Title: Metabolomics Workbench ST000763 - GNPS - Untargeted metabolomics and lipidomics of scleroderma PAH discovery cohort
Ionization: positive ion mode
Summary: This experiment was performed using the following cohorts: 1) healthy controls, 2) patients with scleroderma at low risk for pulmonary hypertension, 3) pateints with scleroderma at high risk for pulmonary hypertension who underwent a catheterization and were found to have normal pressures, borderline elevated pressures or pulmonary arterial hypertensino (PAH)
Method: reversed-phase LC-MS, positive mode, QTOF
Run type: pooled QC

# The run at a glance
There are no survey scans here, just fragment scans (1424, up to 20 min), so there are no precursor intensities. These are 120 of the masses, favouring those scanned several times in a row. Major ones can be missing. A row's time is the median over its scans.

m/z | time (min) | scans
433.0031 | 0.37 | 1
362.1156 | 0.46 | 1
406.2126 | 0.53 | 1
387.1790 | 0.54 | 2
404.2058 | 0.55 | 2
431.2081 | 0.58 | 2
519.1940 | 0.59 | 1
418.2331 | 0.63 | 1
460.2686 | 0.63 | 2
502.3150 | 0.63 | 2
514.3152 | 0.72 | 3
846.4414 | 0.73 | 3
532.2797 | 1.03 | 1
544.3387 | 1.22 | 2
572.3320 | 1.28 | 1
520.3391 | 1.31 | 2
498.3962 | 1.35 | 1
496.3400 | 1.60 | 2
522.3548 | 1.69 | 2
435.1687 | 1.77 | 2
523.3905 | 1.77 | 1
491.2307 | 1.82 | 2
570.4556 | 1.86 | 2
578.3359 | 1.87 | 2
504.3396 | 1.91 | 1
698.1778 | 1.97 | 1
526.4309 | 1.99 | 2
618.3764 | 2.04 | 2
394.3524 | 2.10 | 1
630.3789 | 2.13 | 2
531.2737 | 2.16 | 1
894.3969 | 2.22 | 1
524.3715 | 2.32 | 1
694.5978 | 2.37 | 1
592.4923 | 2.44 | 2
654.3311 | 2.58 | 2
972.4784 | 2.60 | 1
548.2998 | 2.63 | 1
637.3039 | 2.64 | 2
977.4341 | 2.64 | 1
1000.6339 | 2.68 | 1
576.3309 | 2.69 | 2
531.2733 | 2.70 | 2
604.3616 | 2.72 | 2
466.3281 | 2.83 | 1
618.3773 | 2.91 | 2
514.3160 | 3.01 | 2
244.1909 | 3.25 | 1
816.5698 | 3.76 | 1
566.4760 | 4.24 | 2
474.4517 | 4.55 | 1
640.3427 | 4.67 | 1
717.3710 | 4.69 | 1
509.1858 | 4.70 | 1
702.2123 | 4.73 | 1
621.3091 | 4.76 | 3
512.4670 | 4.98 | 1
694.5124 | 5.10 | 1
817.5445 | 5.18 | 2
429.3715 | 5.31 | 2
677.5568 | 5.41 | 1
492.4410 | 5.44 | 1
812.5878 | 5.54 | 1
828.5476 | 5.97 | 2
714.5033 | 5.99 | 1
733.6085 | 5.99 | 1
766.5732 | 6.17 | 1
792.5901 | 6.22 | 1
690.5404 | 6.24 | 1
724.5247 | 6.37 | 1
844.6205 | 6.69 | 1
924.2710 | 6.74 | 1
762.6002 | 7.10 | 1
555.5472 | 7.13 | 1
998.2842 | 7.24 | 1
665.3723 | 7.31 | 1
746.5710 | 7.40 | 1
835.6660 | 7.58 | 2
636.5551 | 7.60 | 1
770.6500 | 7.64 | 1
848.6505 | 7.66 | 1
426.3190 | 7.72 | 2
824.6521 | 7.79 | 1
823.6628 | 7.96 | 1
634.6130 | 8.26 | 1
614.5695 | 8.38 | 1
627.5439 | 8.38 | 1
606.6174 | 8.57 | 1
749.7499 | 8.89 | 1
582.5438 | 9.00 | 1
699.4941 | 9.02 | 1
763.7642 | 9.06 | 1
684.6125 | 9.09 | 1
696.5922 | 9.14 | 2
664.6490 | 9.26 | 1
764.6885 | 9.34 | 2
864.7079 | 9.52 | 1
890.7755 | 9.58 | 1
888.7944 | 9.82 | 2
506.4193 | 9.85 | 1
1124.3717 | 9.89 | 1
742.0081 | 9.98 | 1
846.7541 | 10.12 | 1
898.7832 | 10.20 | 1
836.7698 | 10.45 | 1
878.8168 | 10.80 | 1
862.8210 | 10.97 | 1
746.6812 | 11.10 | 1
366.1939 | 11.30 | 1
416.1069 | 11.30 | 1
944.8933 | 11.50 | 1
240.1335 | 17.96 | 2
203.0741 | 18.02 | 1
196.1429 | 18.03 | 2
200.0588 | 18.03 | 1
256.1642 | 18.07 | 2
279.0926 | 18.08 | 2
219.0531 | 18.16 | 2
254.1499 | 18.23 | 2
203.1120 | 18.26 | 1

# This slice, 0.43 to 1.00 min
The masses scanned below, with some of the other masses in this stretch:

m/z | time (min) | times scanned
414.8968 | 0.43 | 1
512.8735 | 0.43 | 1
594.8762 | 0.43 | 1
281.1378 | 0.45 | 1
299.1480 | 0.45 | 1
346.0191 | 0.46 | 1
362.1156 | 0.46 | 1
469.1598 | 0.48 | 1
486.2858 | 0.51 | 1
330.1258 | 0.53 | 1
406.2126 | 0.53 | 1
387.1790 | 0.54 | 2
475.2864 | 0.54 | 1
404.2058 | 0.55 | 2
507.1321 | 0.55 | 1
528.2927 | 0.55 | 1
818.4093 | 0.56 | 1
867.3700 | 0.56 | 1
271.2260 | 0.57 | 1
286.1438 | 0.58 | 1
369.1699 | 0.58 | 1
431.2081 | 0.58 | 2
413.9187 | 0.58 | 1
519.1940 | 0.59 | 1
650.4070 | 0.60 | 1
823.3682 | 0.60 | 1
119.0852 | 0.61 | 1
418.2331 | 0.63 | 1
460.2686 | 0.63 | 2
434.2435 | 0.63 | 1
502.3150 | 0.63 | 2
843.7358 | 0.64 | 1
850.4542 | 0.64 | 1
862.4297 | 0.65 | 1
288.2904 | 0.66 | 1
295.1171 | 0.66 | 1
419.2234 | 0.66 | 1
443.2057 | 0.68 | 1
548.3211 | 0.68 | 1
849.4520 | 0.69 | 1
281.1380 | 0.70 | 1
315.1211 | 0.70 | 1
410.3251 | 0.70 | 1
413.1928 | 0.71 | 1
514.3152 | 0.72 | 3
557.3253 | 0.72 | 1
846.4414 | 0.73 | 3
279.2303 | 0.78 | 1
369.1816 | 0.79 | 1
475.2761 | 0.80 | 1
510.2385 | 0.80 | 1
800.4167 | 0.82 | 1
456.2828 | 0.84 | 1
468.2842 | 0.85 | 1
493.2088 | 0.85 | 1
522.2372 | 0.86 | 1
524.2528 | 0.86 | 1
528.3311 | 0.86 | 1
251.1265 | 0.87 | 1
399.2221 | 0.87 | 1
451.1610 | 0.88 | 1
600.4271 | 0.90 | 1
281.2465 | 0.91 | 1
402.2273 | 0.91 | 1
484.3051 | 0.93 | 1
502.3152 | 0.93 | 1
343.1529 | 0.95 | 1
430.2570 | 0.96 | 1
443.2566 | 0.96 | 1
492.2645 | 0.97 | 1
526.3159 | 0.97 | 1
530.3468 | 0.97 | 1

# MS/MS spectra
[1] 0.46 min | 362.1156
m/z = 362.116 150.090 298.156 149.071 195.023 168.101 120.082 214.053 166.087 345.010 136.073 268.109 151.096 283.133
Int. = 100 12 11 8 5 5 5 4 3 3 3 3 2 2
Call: C17H19N3O4S, seen as [M+H]+; assigned to Omeprazole sulfone, COc1ccc2nc(S(=O)(=O)Cc3ncc(C)c(OC)c3C)[nH]c2c1. (p = 0.92).
Structure candidates for C17H19N3O4S [M+H]+, most likely first: Omeprazole sulfone, COc1ccc2nc(S(=O)(=O)Cc3ncc(C)c(OC)c3C)[nH]c2c1 (0.92) | other (0.08)
Annotated peaks: 362.116 = precursor | 298.156 = C17H20N3O2+ loss of O2S | 283.133 = C16H17N3O2+• | 268.109 = C15H14N3O2+ loss of C2H6O2S | 214.053 = C9H12NO3S+ | 168.101 = C9H14NO2+ | 166.087 = C9H12NO2+ | 149.071 = C8H9N2O+ | 120.082 = C8H10N+

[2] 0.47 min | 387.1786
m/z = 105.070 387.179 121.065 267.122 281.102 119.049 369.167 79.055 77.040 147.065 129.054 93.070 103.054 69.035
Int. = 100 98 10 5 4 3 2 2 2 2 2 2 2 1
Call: Likely formula C22H26O6 ([M+H]+, ion C22H27O6+). (p = 0.90).
Structure candidates for C22H26O6 [M+H]+, most likely first: Cc1ccc(C2OC3COC(c4ccc(C)cc4)OC3C(C(O)CO)O2)cc1 (0.51) | Cc1ccc(C2OCC(C3OC(c4ccc(C)cc4)OC3C(O)CO)O2)cc1 (0.05) | Cc1ccc(C2OCC(C(O)C(O)C3COC(c4ccc(C)cc4)O3)O2)cc1 (0.04) | other (0.40)
Annotated peaks: 387.179 = precursor | 267.122 = C14H19O5+ | 121.065 = C8H9O+ | 105.070 = C8H9+

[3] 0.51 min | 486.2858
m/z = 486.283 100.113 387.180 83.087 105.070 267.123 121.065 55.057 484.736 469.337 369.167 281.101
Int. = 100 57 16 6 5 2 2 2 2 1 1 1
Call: Small ions: 105.070 C8H9+, 100.113 C6H14N+. Tentative formulas, best first: C28H40NO6+ 0.33. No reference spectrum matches.

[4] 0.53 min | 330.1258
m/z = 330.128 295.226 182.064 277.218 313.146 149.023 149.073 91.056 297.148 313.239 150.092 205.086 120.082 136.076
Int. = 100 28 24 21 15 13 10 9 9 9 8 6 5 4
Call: Small ions: 150.092 C9H12NO+, 136.076 C8H10NO+. Formula: undetermined. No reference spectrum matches.

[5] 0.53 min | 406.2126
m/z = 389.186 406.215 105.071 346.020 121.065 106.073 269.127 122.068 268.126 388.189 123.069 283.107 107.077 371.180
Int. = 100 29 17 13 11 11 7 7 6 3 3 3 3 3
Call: Tentative composition C22H30NO6+. The selected precursor is its M+2 isotope peak.

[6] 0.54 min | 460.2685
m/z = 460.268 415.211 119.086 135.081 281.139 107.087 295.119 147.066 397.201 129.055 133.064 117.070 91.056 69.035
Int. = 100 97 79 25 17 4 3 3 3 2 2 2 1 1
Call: Tentative composition C26H38NO6+. (p = 0.59).
Annotated peaks: 460.268 = precursor | 415.211 = C24H31O6+ loss of C2H7N | 281.139 = C15H21O5+ | 135.081 = C9H11O+ | 119.086 = C9H11+

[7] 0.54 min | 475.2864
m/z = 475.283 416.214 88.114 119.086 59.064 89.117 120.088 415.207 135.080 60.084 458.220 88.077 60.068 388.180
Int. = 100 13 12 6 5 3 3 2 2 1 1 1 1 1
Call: Losses from the precursor: C3H9N to 416.214. Small ions: 119.086 C9H11+. Formula: undetermined. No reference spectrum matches.

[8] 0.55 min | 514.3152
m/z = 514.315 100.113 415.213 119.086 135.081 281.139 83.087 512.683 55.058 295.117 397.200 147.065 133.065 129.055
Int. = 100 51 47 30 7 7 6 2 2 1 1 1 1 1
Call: Small ions: 135.081 C9H11O+, 119.086 C9H11+. Formula: undetermined. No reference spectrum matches.

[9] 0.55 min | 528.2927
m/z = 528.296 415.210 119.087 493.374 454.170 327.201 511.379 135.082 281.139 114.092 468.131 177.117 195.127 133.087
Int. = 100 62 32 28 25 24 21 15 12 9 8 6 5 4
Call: Small ions: 119.087 C9H11+, 114.092 C6H12NO+. Formula: undetermined. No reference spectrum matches.

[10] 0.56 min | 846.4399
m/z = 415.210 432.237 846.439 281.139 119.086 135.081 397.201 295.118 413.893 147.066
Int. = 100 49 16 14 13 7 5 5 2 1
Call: Small ions: 135.081 C9H11O+, 119.086 C9H11+. Formula: undetermined. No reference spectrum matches.

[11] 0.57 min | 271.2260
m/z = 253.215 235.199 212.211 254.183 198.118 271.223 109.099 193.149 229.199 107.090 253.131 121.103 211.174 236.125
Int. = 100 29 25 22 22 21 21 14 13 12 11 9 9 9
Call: Composition C16H31O3+; not identified further.

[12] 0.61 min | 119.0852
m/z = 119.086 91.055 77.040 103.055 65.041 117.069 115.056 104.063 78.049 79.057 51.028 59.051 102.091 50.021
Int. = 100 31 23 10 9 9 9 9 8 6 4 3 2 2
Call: Composition C9H11+; not identified further. Possibly formed in the source.

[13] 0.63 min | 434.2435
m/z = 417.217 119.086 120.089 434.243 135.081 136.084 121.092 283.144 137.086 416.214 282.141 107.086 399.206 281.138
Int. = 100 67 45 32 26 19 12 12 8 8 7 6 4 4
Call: Tentative composition C26H32N3O3+. This scan alone may not settle the call. (p = 0.73).
Annotated peaks: 434.243 = precursor | 417.217 = C26H29N2O3+ loss of NH3 | 283.144 = C17H19N2O2+ | 135.081 = C9H11O+ | 119.086 = C9H11+ | 107.086 = C8H11+

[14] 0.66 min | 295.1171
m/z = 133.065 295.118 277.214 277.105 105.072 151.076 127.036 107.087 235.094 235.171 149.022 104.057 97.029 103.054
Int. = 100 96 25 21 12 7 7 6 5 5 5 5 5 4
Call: Composition C15H19O6+; not identified further. This scan alone may not settle the call. (p = 0.98).
Annotated peaks: 295.118 = precursor | 151.076 = C9H11O2+ | 133.065 = C9H9O+ | 97.029 = C5H5O2+

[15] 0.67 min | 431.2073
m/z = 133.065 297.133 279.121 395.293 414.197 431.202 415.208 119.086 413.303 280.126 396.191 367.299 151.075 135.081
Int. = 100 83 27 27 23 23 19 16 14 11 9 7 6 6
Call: Small ions: 135.081 C9H11O+, 119.086 C9H11+. Formula: undetermined. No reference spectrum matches.

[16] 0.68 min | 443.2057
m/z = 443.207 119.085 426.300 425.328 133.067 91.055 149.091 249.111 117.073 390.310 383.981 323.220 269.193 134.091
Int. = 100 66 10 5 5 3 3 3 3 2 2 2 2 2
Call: Tentative composition C25H31O7+. Another ion of the same compound would help confirm this. (p = 0.68).
Annotated peaks: 443.207 = precursor | 249.111 = C14H17O4+ | 119.085 = C9H11+ | 91.055 = C7H7+

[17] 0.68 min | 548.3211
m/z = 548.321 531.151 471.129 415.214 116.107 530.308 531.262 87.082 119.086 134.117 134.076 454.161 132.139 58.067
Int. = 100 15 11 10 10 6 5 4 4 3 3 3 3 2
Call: Small ions: 132.139 C7H18NO+, 119.086 C9H11+. Formula: undetermined. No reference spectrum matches.

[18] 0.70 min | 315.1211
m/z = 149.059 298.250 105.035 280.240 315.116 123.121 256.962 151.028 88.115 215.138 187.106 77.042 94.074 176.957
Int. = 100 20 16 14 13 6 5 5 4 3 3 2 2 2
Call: Tentatively Diethylene glycol dibenzoate, O=C(OCCOCCOC(=O)c1ccccc1)c1ccccc1 (C18H18O5, [M+H]+). This scan alone may not settle the call. (p = 0.51).
Structure candidates for C18H18O5 [M+H]+, most likely first: Diethylene glycol dibenzoate, O=C(OCCOCCOC(=O)c1ccccc1)c1ccccc1 (0.51) | other (0.49)
Annotated peaks: 149.059 = C9H9O2+ | 105.035 = C7H5O+

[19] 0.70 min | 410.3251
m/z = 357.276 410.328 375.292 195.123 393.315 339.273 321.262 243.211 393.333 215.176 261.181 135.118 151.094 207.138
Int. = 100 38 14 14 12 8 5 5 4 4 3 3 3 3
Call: Composition C24H44NO4+; not identified further. This scan alone may not settle the call.

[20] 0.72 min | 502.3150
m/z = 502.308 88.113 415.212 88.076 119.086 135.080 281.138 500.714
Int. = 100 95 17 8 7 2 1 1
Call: Small ions: 119.086 C9H11+, 88.076 C4H10NO+. Formula: undetermined. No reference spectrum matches.

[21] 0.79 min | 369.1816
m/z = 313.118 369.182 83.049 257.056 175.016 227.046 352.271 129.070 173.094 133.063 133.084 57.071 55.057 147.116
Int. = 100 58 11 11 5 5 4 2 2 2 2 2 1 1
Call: Tentative composition C21H25N2O4+. (p = 0.73).
Annotated peaks: 369.182 = precursor | 313.118 = C17H17N2O4+ loss of C4H8 | 257.056 = C13H9N2O4+ | 227.046 = C12H7N2O3+ | 83.049 = C5H7O+

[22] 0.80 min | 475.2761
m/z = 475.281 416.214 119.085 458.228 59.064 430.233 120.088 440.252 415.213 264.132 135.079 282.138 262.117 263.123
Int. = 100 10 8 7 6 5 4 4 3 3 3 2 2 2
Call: Small ions: 119.085 C9H11+. Formula: undetermined. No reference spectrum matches.

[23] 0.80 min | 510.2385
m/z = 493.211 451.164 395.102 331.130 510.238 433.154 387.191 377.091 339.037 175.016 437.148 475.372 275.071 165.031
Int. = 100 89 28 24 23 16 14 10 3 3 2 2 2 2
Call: Likely formula C22H38O8P2 ([M+NH4]+, ion C22H42NO8P2+). This scan alone may not settle the call. (p = 0.76).
Annotated peaks: 510.238 = precursor | 493.211 = C22H39O8P2+ loss of NH3 | 451.164 = C19H33O8P2+ loss of C3H9N | 433.154 = C19H31O7P2+ | 395.102 = C15H25O8P2+

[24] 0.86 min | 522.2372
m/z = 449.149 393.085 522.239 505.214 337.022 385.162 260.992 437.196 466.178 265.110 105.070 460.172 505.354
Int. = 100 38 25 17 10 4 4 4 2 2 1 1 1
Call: Tentative formulas, best first: C28H38NNaO5P+ 0.77. Top candidate: [M+Na]+ of C28H38NO5P. Under C28H38NNaO5P+: assigned product ions: 505.214 C28H35NaO5P+, 449.149 C24H27NaO5P+, 393.085 C20H19NaO5P+, 337.022 C16H11NaO5P+, 260.992 C10H7NaO5P+. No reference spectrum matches.

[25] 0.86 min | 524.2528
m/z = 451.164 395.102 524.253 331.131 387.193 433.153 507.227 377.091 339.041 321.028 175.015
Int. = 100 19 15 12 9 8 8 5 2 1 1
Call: Formula: undetermined. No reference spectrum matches.

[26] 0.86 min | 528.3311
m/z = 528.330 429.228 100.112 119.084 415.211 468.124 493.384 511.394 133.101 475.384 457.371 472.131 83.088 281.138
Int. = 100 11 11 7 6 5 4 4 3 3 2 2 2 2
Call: Small ions: 133.101 C10H13+, 100.112 C6H14N+. Formula: undetermined. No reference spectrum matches.

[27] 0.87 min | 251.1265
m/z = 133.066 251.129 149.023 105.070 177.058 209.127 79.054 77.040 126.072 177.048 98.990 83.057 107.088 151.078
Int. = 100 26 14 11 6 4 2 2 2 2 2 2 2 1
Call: Likely formula C14H18O4 ([M+H]+, ion C14H19O4+). (p = 0.81).
Annotated peaks: 251.129 = precursor | 149.023 = C8H5O3+ | 133.066 = C9H9O+ | 105.070 = C8H9+

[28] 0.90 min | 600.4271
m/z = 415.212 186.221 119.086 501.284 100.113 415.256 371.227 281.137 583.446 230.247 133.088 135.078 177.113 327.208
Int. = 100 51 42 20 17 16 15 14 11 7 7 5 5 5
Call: Small ions: 119.086 C9H11+, 100.113 C6H14N+. Formula: undetermined. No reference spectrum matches.

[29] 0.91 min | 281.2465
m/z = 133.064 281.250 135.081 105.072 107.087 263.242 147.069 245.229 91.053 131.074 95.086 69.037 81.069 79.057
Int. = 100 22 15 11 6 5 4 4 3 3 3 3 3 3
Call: Composition C18H33O2+; not identified further. This scan alone may not settle the call.

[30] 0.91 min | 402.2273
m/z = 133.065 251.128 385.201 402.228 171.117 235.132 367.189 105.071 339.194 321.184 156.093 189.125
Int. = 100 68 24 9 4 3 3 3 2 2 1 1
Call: Tentative composition C23H32NO5+. (p = 0.67).
Annotated peaks: 402.228 = precursor | 385.201 = C23H29O5+ loss of NH3 | 251.128 = C14H19O4+ | 171.117 = C13H15+ | 133.065 = C9H9O+

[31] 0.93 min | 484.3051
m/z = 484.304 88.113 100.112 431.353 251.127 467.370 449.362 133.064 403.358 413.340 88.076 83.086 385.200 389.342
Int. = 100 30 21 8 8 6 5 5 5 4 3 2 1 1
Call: Small ions: 100.112 C6H14N+, 88.113 C5H14N+, 88.076 C4H10NO+, 83.086 C6H11+. Tentative formulas, best first: C29H42NO5+ 0.45. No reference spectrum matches.

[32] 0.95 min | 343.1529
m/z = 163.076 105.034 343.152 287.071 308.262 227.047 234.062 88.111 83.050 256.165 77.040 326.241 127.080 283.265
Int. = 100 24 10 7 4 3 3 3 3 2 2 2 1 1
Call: Tentatively Di(propylene glycol) dibenzoate, CC(COCC(C)OC(=O)c1ccccc1)OC(=O)c1ccccc1 (C20H22O5, [M+H]+). This scan alone may not settle the call. (p = 0.64).
Structure candidates for C20H22O5 [M+H]+, most likely first: Di(propylene glycol) dibenzoate, CC(COCC(C)OC(=O)c1ccccc1)OC(=O)c1ccccc1 (0.64) | 2-(2-benzoyloxypropoxy)propyl benzoate, CC(COC(=O)c1ccccc1)OCC(C)OC(=O)c1ccccc1 (0.08) | 3-(3-benzoyloxypropoxy)propyl benzoate, O=C(OCCCOCCCOC(=O)c1ccccc1)c1ccccc1 (0.07) | 2-(1-benzoyloxypropan-2-yloxy)propyl benzoate, CC(COC(=O)c1ccccc1)OC(C)COC(=O)c1ccccc1 (0.07) | other (0.14)
Annotated peaks: 343.152 = precursor | 163.076 = C10H11O2+ | 105.034 = C7H5O+

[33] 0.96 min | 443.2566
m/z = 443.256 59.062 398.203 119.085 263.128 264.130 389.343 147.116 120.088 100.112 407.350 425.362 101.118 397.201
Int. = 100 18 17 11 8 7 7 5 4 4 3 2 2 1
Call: Small ions: 119.085 C9H11+, 100.112 C6H14N+. Formula: undetermined. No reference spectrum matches.

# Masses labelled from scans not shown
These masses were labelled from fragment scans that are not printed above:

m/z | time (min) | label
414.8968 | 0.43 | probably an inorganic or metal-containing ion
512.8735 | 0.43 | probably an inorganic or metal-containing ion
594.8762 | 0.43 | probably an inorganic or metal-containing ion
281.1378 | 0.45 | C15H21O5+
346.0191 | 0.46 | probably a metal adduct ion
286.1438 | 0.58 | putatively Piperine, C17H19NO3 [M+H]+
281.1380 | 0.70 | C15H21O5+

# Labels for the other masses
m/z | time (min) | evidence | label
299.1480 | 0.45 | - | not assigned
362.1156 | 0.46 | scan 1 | Omeprazole sulfone, C17H19N3O4S [M+H]+
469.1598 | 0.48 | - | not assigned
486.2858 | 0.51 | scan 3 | not assigned
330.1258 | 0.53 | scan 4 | not assigned
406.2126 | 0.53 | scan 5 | perhaps an isotope peak of C22H30NO6+
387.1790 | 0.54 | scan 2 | probably C22H26O6 [M+H]+
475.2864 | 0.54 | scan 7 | not assigned
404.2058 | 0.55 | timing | probably [M+NH4]+ of the molecule that gives 387.1790 (C22H26O6)
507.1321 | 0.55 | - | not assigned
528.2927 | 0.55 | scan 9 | not assigned
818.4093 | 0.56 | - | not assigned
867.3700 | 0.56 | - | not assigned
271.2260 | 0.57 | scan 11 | probably C16H31O3+
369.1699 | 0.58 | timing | probably [M+H-H2O]+ of the molecule that gives 387.1790 (C22H26O6)
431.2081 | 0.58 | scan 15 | not assigned
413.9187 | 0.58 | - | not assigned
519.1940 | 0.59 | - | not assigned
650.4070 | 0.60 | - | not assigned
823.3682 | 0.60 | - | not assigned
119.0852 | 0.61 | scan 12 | probably C9H11+
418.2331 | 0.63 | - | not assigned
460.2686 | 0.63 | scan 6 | tentatively C26H38NO6+
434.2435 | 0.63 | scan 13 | tentatively C26H32N3O3+
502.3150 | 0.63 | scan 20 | not assigned
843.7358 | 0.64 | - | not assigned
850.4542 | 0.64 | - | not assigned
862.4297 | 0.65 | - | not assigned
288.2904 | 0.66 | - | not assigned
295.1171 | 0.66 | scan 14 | probably C15H19O6+
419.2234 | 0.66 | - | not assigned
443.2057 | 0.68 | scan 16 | tentatively C25H31O7+
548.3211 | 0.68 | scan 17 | not assigned
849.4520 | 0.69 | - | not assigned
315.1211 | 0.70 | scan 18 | tentatively Diethylene glycol dibenzoate, C18H18O5 [M+H]+, usually a lab contaminant
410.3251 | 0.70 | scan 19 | probably C24H44NO4+
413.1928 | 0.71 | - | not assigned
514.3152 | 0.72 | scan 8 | not assigned
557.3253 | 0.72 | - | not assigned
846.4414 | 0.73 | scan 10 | not assigned
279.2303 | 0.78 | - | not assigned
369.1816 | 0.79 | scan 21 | tentatively C21H25N2O4+
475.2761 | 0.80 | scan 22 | not assigned
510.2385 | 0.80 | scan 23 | probably C22H38O8P2 [M+NH4]+
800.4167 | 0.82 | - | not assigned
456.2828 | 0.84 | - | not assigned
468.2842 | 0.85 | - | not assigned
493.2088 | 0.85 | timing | probably [M+H]+ of the molecule that gives 510.2385 (C22H38O8P2)
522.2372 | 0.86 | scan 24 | not assigned
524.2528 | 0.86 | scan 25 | not assigned
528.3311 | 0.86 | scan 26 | not assigned
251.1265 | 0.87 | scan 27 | probably C14H18O4 [M+H]+
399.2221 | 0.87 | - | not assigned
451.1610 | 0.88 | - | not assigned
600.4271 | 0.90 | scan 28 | not assigned
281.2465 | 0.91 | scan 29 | probably C18H33O2+
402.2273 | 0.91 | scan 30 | tentatively C23H32NO5+
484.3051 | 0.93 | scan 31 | not assigned
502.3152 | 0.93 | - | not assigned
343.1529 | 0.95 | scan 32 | tentatively Di(propylene glycol) dibenzoate, C20H22O5 [M+H]+, usually a lab contaminant
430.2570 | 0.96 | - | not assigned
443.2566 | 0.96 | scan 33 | not assigned
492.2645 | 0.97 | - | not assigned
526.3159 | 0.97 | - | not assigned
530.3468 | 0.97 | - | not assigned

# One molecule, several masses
- At 0.54 min, 3 masses probably come from one molecule, C22H26O6: 387.1790 [M+H]+, 404.2058 [M+NH4]+ and 369.1699 [M+H-H2O]+.
- At 0.80 min, 2 masses probably come from one molecule, C22H38O8P2: 510.2385 [M+NH4]+ and 493.2088 [M+H]+.